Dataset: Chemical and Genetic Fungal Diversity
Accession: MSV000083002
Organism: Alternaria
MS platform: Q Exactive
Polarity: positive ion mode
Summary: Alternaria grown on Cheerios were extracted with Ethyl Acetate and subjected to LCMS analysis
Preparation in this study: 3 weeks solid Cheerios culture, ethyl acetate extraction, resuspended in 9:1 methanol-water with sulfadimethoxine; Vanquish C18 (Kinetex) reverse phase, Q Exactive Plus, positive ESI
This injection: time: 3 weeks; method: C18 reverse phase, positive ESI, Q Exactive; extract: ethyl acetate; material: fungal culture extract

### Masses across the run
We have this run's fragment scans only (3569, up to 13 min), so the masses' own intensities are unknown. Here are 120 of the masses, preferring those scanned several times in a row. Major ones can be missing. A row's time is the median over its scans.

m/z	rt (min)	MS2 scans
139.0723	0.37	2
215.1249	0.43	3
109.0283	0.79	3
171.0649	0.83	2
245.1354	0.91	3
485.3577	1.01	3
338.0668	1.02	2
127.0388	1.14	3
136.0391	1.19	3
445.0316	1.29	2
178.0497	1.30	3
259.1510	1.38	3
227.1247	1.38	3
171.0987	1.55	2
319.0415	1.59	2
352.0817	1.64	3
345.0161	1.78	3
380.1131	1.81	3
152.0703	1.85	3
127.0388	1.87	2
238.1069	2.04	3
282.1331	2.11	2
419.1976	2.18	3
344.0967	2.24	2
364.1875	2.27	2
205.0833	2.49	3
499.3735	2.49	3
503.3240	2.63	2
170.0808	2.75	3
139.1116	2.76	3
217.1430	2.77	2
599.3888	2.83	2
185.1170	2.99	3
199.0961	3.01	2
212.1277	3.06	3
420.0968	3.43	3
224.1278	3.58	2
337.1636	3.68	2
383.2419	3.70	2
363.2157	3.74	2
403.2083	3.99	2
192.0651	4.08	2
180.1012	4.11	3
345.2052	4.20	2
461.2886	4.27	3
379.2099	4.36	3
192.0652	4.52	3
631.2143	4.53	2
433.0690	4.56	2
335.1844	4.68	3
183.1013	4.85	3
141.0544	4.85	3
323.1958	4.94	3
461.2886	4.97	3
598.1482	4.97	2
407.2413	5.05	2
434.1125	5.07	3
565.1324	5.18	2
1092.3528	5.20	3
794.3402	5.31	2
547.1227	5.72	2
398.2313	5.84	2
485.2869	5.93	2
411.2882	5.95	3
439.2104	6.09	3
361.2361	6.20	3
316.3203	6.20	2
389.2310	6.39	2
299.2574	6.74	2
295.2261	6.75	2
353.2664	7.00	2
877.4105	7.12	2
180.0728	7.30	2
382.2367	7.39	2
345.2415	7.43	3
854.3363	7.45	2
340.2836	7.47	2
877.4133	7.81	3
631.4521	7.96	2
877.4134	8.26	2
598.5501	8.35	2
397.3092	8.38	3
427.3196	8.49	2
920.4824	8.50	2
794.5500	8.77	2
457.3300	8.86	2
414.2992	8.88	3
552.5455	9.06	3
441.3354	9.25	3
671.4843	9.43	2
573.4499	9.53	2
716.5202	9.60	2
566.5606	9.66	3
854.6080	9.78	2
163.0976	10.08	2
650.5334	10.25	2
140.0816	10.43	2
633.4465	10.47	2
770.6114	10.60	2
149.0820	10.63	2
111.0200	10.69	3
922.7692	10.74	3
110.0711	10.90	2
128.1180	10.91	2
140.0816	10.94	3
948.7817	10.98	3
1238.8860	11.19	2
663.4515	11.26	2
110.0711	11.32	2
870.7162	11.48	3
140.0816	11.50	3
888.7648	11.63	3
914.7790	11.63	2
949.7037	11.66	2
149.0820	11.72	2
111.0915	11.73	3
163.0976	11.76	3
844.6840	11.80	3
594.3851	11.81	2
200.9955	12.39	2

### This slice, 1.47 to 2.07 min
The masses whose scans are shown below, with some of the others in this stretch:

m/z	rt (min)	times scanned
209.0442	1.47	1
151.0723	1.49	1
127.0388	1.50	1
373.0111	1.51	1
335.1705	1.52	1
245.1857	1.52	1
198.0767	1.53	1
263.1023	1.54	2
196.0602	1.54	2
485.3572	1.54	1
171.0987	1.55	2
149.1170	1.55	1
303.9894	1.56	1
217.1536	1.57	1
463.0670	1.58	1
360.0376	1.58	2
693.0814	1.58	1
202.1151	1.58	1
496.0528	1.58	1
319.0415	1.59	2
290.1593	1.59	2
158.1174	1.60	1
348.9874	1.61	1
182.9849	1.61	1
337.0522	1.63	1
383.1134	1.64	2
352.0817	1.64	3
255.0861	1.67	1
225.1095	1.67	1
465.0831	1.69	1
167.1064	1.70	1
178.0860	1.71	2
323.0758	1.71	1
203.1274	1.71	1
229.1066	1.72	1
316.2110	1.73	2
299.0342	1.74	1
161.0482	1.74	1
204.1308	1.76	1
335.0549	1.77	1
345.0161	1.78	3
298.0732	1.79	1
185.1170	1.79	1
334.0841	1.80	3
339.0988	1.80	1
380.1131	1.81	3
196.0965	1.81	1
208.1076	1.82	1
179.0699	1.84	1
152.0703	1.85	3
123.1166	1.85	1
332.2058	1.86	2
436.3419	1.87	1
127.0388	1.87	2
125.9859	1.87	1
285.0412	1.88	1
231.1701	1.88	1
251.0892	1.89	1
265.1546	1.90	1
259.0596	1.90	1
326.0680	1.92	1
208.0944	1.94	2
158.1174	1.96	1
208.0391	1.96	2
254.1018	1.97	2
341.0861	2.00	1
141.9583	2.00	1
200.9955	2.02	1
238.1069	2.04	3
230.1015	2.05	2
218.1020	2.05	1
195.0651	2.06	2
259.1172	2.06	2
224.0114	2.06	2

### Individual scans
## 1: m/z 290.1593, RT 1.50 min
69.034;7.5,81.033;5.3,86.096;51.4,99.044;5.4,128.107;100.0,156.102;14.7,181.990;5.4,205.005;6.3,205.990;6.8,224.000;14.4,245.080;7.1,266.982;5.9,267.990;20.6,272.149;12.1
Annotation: C13H24NO6+; most likely C13H23NO6 as [M+H]+. No structure assigned.
Peak formulas, by exact mass: m/z 69.034 C4H5O+ | m/z 81.033 C5H5O+ | m/z 86.096 C5H12N+ | m/z 99.044 C5H7O2+ (loss of C8H17NO4) | m/z 128.107 C7H14NO+ (loss of C6H10O5) | m/z 156.102 C8H14NO2+ (loss of C5H10O4) | m/z 272.149 C13H22NO5+ (loss of H2O)

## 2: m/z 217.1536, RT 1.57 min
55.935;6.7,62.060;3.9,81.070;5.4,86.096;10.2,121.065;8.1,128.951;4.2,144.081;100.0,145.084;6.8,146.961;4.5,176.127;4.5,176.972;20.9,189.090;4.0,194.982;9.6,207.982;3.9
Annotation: By mass alone: 86.096 C5H12N+, 81.070 C6H9+. Tentative formulas, best first: C10H21N2O3+ 0.09. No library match.

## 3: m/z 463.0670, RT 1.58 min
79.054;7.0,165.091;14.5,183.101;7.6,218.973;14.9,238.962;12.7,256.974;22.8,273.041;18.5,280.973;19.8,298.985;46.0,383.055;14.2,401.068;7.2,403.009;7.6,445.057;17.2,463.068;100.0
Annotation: Neutral losses: H2O to 445.057. By mass alone: 79.054 C6H7+. Tentative formulas, best first: C15H20N4O9PS+ 0.13. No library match.

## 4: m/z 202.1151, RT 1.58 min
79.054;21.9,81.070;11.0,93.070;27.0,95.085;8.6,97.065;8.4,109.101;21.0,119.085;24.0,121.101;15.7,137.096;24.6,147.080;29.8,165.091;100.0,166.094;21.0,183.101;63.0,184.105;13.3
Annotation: C10H17O4+; most likely C10H16O4 as [M+H]+. No structure assigned. The selected precursor is its M+1 isotope peak.

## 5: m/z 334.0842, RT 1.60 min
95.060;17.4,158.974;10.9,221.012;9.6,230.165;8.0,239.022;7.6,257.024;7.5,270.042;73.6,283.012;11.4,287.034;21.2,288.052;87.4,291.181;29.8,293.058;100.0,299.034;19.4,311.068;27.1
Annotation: By mass alone: 95.060 C5H7N2+. Formula: undetermined. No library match.

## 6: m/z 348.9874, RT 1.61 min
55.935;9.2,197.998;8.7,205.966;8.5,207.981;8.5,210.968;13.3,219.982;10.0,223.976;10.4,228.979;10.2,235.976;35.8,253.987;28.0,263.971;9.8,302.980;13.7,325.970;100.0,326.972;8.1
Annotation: Likely inorganic or metal-containing ion.

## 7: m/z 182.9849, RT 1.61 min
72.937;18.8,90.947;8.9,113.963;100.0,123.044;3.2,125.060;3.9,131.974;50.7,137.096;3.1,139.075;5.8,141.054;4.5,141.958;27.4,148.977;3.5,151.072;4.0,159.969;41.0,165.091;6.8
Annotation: Likely inorganic or metal-containing ion.

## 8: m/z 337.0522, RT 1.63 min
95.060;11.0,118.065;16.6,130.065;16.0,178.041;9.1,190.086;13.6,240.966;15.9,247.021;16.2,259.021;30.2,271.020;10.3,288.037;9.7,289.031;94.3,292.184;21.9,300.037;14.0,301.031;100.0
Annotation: Likely metal adduct ion.

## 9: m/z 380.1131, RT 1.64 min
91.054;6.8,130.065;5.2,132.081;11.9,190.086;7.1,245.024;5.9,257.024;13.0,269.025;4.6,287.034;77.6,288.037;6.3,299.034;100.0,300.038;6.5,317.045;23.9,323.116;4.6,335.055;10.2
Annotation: Neutral losses: C2H7N to 335.055. By mass alone: 132.081 C9H10N+, 130.065 C9H8N+, 91.054 C7H7+. Tentative formulas, best first: C16H23NNaO6S+ 0.12. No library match.

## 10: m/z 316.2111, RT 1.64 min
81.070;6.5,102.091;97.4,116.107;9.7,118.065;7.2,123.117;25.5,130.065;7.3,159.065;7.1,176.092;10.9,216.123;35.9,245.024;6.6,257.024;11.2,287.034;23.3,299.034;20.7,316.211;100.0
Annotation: Tentatively COC(=O)CCC(=O)OCCN1C(C)(C)CC(O)CC1(C)C or a related isomer (C16H29NO5, [M+H]+).
Peak formulas, by exact mass: m/z 81.070 C6H9+ | m/z 102.091 C5H12NO+ | m/z 116.107 C6H14NO+ | m/z 118.065 C8H8N+ | m/z 123.117 C9H15+ (loss of C7H15NO5) | m/z 130.065 C9H8N+ | m/z 159.065 C7H11O4+ (loss of C9H19NO) | m/z 176.092 C7H14NO4+ (loss of C9H16O) | m/z 216.123 C10H18NO4+ (loss of C6H12O) | m/z 316.211 precursor
Structure candidates for C16H29NO5 [M+H]+, most likely first: COC(=O)CCC(=O)OCCN1C(C)(C)CC(O)CC1(C)C, p=0.12 | C=C(CC(=O)OC)OOCCN1C(C)(C)CC(O)CC1(C)C, p=0.03 | other, p=0.85

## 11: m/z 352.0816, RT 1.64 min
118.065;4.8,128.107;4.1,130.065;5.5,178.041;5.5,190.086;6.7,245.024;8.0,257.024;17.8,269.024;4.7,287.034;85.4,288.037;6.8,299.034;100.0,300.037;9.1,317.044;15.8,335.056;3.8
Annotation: Tentatively CC(=O)Nc1ccc(C(O)C(CO)NC(=O)C(Cl)Cl)cc1 (C13H16Cl2N2O4, [M+NH4]+). Likely class: Benzene and substituted derivatives.
Peak formulas, by exact mass: m/z 118.065 C8H8N+ | m/z 128.107 C7H14NO+ | m/z 130.065 C9H8N+ | m/z 178.041 C10H9ClN+ | m/z 190.086 C11H12NO2+ | m/z 245.024 C10H11Cl2N2O+ (loss of C3H9NO3) | m/z 257.024 C11H11Cl2N2O+ | m/z 269.024 C12H11Cl2N2O+ | m/z 287.034 C12H13Cl2N2O2+ | m/z 299.034 C13H13Cl2N2O2+ (loss of 2 H2O + NH3) | m/z 317.044 C13H15Cl2N2O3+ (loss of H2O + NH3)
Structure candidates for C13H16Cl2N2O4 [M+NH4]+, most likely first: CC(=O)Nc1ccc(C(O)C(CO)NC(=O)C(Cl)Cl)cc1, p=0.67 | CC(=O)Nc1cccc(C(O)C(CO)NC(=O)C(Cl)Cl)c1 (in silico), p=0.03 | other, p=0.30

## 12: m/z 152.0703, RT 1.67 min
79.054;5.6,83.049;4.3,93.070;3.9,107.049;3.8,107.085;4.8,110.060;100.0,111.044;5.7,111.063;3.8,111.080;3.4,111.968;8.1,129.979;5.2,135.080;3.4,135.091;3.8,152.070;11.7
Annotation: Tentatively Acetaminophen, CC(=O)Nc1ccc(O)cc1 (C8H9NO2, [M+H]+).
Peak formulas, by exact mass: m/z 79.054 C6H7+ (loss of C2H3NO2) | m/z 83.049 C5H7O+ (loss of C3H3NO) | m/z 110.060 C6H8NO+ (loss of C2H2O) | m/z 111.044 C6H7O2+ (loss of C2H3N) | m/z 152.070 precursor
Structure candidates for C8H9NO2 [M+H]+, most likely first: Acetaminophen, CC(=O)Nc1ccc(O)cc1, p=0.51 | 3-Acetamidophenol, CC(=O)Nc1cccc(O)c1, p=0.13 | N-(6-oxocyclohexa-1,4-dien-1-yl)acetamide, CC(=O)NC1=CCC=CC1=O, p=0.03 | other, p=0.33

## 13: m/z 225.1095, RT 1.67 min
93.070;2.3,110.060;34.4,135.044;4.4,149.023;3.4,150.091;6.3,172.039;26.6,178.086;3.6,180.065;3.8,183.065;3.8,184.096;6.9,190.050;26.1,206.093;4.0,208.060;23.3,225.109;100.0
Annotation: Ion formula probably C10H18NaO4+. A better scan would help confirm this. Much of the strong signal is not assigned to this ion.

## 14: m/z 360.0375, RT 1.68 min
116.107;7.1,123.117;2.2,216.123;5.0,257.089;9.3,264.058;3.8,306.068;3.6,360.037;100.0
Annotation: By mass alone: 123.117 C9H15+, 116.107 C6H14NO+. Formula: undetermined. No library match.

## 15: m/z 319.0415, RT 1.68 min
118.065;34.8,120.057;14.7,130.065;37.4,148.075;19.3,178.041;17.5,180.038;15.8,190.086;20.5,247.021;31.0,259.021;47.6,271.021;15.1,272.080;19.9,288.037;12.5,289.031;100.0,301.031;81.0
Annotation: Likely metal adduct ion.

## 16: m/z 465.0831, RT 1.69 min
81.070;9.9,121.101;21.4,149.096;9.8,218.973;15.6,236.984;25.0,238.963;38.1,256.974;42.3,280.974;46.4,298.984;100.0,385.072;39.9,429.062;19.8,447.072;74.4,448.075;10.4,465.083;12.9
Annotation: Neutral losses: H2O to 447.072, 2 H2O to 429.062. Tentative formulas, best first: C15H22N4O9PS+ 0.56; C16H22ClN4O8S+ 0.27. Top candidate: [M+H]+ of C15H21N4O9PS. Assuming C15H22N4O9PS+: assigned ions: 447.072 C15H20N4O8PS+, 429.062 C15H18N4O7PS+, 218.973 C4H4N4O3PS+, 149.096 C10H13O+, 121.101 C9H13+, 81.070 C6H9+. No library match.

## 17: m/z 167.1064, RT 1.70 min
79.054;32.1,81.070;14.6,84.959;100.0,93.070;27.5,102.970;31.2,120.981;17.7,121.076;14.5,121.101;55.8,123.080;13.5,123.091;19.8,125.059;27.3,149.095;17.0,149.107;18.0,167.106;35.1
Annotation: C10H15O2+; most likely C10H14O2 as [M+H]+. No structure assigned.

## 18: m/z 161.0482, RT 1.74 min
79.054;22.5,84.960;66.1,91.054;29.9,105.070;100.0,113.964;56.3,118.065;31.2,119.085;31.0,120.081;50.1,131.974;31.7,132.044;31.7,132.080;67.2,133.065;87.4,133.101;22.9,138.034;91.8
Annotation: By mass alone: 91.054 C7H7+, 79.054 C6H7+. Formula: undetermined. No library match.

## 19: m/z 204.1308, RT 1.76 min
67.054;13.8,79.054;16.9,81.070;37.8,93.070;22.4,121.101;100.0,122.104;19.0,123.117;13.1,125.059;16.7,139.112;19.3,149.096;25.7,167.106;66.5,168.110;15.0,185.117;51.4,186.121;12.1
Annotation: C10H19O4+; most likely C10H18O4 as [M+H]+. No structure assigned. The selected precursor is its M+1 isotope peak.

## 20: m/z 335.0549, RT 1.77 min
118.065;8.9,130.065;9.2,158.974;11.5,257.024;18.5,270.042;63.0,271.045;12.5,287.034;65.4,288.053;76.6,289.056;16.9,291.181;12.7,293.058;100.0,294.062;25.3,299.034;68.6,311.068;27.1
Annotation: C13H17Cl2N2O4+; most likely C13H16Cl2N2O4 as [M+H]+. No structure assigned.
Peak formulas, by exact mass: m/z 118.065 C8H8N+ | m/z 130.065 C9H8N+ | m/z 257.024 C11H11Cl2N2O+ (loss of C2H6O3) | m/z 287.034 C12H13Cl2N2O2+ (loss of CH4O2) | m/z 293.058 C12H17Cl2NO3+• | m/z 299.034 C13H13Cl2N2O2+ (loss of 2 H2O)
Structure candidates for C13H16Cl2N2O4 [M+H]+, most likely first: CC(=O)Nc1ccc(C(O)C(CO)NC(=O)C(Cl)Cl)cc1, p=0.50 | other, p=0.50

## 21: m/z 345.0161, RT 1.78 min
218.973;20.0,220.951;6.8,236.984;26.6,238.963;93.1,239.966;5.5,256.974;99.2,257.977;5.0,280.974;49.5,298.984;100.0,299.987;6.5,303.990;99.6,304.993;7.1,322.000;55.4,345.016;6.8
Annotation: Likely inorganic or metal-containing ion.

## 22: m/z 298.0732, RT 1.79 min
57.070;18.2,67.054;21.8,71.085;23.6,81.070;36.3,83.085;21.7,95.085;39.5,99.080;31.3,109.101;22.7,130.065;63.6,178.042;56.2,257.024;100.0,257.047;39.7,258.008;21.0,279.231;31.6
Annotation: Ion formula C13H16NO5S+; adduct and structure open. A better scan would help confirm this.
Peak formulas, by exact mass: m/z 57.070 C4H9+ | m/z 67.054 C5H7+ | m/z 71.085 C5H11+ | m/z 81.070 C6H9+ | m/z 83.085 C6H11+ | m/z 95.085 C7H11+ | m/z 99.080 C6H11O+ (loss of C7H5NO4S) | m/z 109.101 C8H13+ (loss of C5H3NO5S) | m/z 130.065 C9H8N+ (loss of C4H8O5S) | m/z 257.047 C11H13O5S+ (loss of C2H3N)

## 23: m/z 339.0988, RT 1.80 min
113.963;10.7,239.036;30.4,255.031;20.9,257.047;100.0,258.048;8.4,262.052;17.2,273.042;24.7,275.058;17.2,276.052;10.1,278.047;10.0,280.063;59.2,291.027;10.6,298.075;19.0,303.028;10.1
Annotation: Probably not a sample metabolite as such: iron adduct ion, FeC14H23N2O4+.

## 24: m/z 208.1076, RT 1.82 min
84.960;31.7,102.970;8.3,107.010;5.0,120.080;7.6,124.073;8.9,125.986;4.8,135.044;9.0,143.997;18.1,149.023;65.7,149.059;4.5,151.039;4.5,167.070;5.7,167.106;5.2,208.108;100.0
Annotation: Ion formula C10H14N3O2+; adduct and structure open. Another ion of the same compound would help confirm this.

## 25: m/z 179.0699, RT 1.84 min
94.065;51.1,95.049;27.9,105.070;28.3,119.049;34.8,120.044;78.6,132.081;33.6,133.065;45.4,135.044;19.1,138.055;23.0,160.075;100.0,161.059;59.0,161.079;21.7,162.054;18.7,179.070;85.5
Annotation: C10H11O3+; most likely C10H10O3 as [M+H]+. No structure assigned.

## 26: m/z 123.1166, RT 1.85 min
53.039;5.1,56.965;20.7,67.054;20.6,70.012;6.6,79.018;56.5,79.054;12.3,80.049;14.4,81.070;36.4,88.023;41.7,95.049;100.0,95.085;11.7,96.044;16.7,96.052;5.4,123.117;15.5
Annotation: Ion formula C9H15+; adduct and structure open.

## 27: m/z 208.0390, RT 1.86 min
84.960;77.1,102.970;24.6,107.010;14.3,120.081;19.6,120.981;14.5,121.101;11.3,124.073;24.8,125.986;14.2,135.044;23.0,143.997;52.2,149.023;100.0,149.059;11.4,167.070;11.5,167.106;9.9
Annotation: Formula: undetermined. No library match.

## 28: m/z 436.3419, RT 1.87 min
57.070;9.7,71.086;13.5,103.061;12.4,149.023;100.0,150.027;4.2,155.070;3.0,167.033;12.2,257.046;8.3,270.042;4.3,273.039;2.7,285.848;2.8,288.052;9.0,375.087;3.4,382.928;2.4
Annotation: C26H46NO4+; most likely C26H42O4 as [M+NH4]+. No structure assigned. Likely class: Benzene and substituted derivatives. A better scan would help confirm this.
Peak formulas, by exact mass: m/z 57.070 C4H9+ | m/z 71.086 C5H11+ | m/z 149.023 C8H5O3+ | m/z 167.033 C8H7O4+

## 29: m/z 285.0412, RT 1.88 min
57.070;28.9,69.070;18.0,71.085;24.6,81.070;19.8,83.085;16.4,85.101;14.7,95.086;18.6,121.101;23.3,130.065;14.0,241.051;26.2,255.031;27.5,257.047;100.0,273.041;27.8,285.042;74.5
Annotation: Probably not a sample metabolite as such: iron adduct ion, FeC11H17O5+.

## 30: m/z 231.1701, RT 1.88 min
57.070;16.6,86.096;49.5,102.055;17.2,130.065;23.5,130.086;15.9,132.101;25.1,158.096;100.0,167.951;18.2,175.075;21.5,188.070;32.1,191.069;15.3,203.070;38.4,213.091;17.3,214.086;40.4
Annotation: Ion formula probably C11H23N2O3+. A better scan would help confirm this.

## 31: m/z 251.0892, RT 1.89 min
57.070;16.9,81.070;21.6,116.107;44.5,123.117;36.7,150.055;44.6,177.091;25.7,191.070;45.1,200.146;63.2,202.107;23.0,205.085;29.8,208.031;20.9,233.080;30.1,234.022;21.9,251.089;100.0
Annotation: Ion formula probably C11H16NaO5+. A better scan would help confirm this.

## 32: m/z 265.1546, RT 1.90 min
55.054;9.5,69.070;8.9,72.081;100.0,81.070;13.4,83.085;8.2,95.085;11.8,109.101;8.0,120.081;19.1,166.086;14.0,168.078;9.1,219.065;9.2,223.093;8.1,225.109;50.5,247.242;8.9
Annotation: Tentatively Valylphenylalanine, CC(C)C(N)C(=O)NC(Cc1ccccc1)C(=O)O or a related isomer (C14H20N2O3, [M+H]+). Likely class: Carboxylic acids and derivatives.
Peak formulas, by exact mass: m/z 55.054 C4H7+ | m/z 69.070 C5H9+ (loss of C9H12N2O3) | m/z 72.081 C4H10N+ (loss of C10H11NO3) | m/z 81.070 C6H9+ (loss of C8H12N2O3) | m/z 83.085 C6H11+ (loss of C8H10N2O3) | m/z 95.085 C7H11+ (loss of C7H10N2O3) | m/z 109.101 C8H13+ (loss of C6H8N2O3) | m/z 120.081 C8H10N+ (loss of C6H11NO3) | m/z 166.086 C9H12NO2+ (loss of C5H9NO)

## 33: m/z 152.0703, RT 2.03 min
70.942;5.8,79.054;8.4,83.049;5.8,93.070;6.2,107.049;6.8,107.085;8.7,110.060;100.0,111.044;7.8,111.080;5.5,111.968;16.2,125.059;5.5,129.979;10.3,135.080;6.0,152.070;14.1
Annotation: C8H10NO2+; most likely C8H9NO2 as [M+H]+. No structure assigned.
Peak formulas, by exact mass: m/z 79.054 C6H7+ (loss of C2H3NO2) | m/z 83.049 C5H7O+ (loss of C3H3NO) | m/z 93.070 C7H9+ (loss of CHNO2) | m/z 107.049 C7H7O+ (loss of CH3NO) | m/z 110.060 C6H8NO+ (loss of C2H2O) | m/z 111.044 C6H7O2+ (loss of C2H3N) | m/z 125.059 C7H9O2+ (loss of HCN) | m/z 152.070 precursor
Structure candidates for C8H9NO2 [M+H]+, most likely first: Acetaminophen, CC(=O)Nc1ccc(O)cc1, p=0.15 | 2-Acetamidophenol, CC(=O)Nc1ccccc1O, p=0.06 | 3-Acetamidophenol, CC(=O)Nc1cccc(O)c1, p=0.04 | other, p=0.75

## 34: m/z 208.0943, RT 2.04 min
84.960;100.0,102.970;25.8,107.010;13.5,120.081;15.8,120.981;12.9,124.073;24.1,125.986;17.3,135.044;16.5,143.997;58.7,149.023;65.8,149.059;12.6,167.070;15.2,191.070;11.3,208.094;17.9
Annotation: Ion formula probably C9H15NNaO3+. Another ion of the same compound would help confirm this. Much of the strong signal is not assigned to this ion.

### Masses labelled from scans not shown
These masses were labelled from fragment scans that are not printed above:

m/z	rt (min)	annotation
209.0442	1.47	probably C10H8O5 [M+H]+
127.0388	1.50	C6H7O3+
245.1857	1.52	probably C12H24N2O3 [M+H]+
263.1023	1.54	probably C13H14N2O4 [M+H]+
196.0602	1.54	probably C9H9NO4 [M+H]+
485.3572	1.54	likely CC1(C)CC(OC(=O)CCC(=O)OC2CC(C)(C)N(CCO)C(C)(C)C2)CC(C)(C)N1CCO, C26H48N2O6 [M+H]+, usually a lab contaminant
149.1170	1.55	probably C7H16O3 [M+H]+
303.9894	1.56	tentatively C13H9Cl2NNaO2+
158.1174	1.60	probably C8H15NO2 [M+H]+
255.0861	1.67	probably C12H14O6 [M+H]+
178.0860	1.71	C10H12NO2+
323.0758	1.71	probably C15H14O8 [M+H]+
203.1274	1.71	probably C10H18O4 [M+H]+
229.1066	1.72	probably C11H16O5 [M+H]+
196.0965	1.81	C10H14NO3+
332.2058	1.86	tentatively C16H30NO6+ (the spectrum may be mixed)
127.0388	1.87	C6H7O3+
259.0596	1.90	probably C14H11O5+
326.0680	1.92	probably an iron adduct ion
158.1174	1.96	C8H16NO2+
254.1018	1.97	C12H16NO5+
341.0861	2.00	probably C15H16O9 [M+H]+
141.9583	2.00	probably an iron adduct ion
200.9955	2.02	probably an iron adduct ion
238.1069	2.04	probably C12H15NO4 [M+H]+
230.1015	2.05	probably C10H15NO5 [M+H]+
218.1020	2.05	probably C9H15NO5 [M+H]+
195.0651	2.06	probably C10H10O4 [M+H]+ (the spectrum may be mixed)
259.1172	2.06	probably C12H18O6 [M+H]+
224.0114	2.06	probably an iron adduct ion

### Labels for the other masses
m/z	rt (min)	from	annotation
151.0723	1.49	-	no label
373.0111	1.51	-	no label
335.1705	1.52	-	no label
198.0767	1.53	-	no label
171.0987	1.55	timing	probably [M+Na]+ of the molecule that gives 149.1170 (C7H16O3)
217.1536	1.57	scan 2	no label
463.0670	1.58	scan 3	no label
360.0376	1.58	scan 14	no label
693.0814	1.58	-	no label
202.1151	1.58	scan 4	perhaps an isotope peak of C10H17O4+
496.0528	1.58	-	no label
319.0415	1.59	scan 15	probably a metal adduct ion
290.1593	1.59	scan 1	probably C13H23NO6 [M+H]+
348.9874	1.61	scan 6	probably an inorganic or metal-containing ion
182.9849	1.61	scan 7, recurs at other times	probably an inorganic or metal-containing ion (perhaps background, or a peak's tail)
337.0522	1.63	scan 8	probably a metal adduct ion
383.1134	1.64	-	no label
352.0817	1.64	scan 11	tentatively CC(=O)Nc1ccc(C(O)C(CO)NC(=O)C(Cl)Cl)cc1, C13H16Cl2N2O4 [M+NH4]+
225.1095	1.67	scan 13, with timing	probably [M+Na]+ of the molecule that gives 203.1274 (C10H18O4)
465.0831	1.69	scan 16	no label
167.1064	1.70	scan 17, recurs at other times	probably C10H14O2 [M+H]+ (perhaps background, or a peak's tail)
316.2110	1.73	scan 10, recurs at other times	tentatively COC(=O)CCC(=O)OCCN1C(C)(C)CC(O)CC1(C)C or an isomer, C16H29NO5 [M+H]+, usually a lab contaminant (perhaps background, or a peak's tail)
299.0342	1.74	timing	probably [M+H-2H2O]+ of the molecule that gives 335.0549 (C13H16Cl2N2O4)
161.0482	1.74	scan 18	no label
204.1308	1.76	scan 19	perhaps an isotope peak of C10H19O4+
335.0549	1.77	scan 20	probably C13H16Cl2N2O4 [M+H]+
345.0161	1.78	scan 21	probably an inorganic or metal-containing ion
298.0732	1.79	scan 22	probably C13H16NO5S+
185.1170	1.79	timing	probably [M+H-H2O]+ of the molecule that gives 203.1274 (C10H18O4)
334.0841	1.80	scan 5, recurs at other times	no label (perhaps background, or a peak's tail)
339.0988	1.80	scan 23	probably an iron adduct ion
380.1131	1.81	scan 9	no label
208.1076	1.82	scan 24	probably C10H14N3O2+
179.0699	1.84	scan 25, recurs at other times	probably C10H10O3 [M+H]+ (perhaps background, or a peak's tail)
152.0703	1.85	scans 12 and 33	tentatively Acetaminophen, C8H9NO2 [M+H]+
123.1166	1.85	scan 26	probably C9H15+
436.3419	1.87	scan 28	probably C26H42O4 [M+NH4]+
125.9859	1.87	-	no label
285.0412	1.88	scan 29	probably an iron adduct ion
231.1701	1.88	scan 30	tentatively C11H23N2O3+
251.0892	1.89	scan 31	tentatively C11H16NaO5+
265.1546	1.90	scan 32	tentatively Valylphenylalanine or an isomer, C14H20N2O3 [M+H]+
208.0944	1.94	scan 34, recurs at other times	tentatively C9H15NNaO3+ (the spectrum may be mixed) (perhaps background, or a peak's tail)
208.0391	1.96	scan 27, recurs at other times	no label (perhaps background, or a peak's tail)

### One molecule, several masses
- At 1.55 min, 2 masses probably come from one molecule, C7H16O3: 149.1170 [M+H]+ and 171.0987 [M+Na]+.
- At 1.71 min, 3 masses probably come from one molecule, C10H18O4: 203.1274 [M+H]+, 225.1095 [M+Na]+ and 185.1170 [M+H-H2O]+.
- At 1.77 min, 2 masses probably come from one molecule, C13H16Cl2N2O4: 335.0549 [M+H]+ and 299.0342 [M+H-2H2O]+.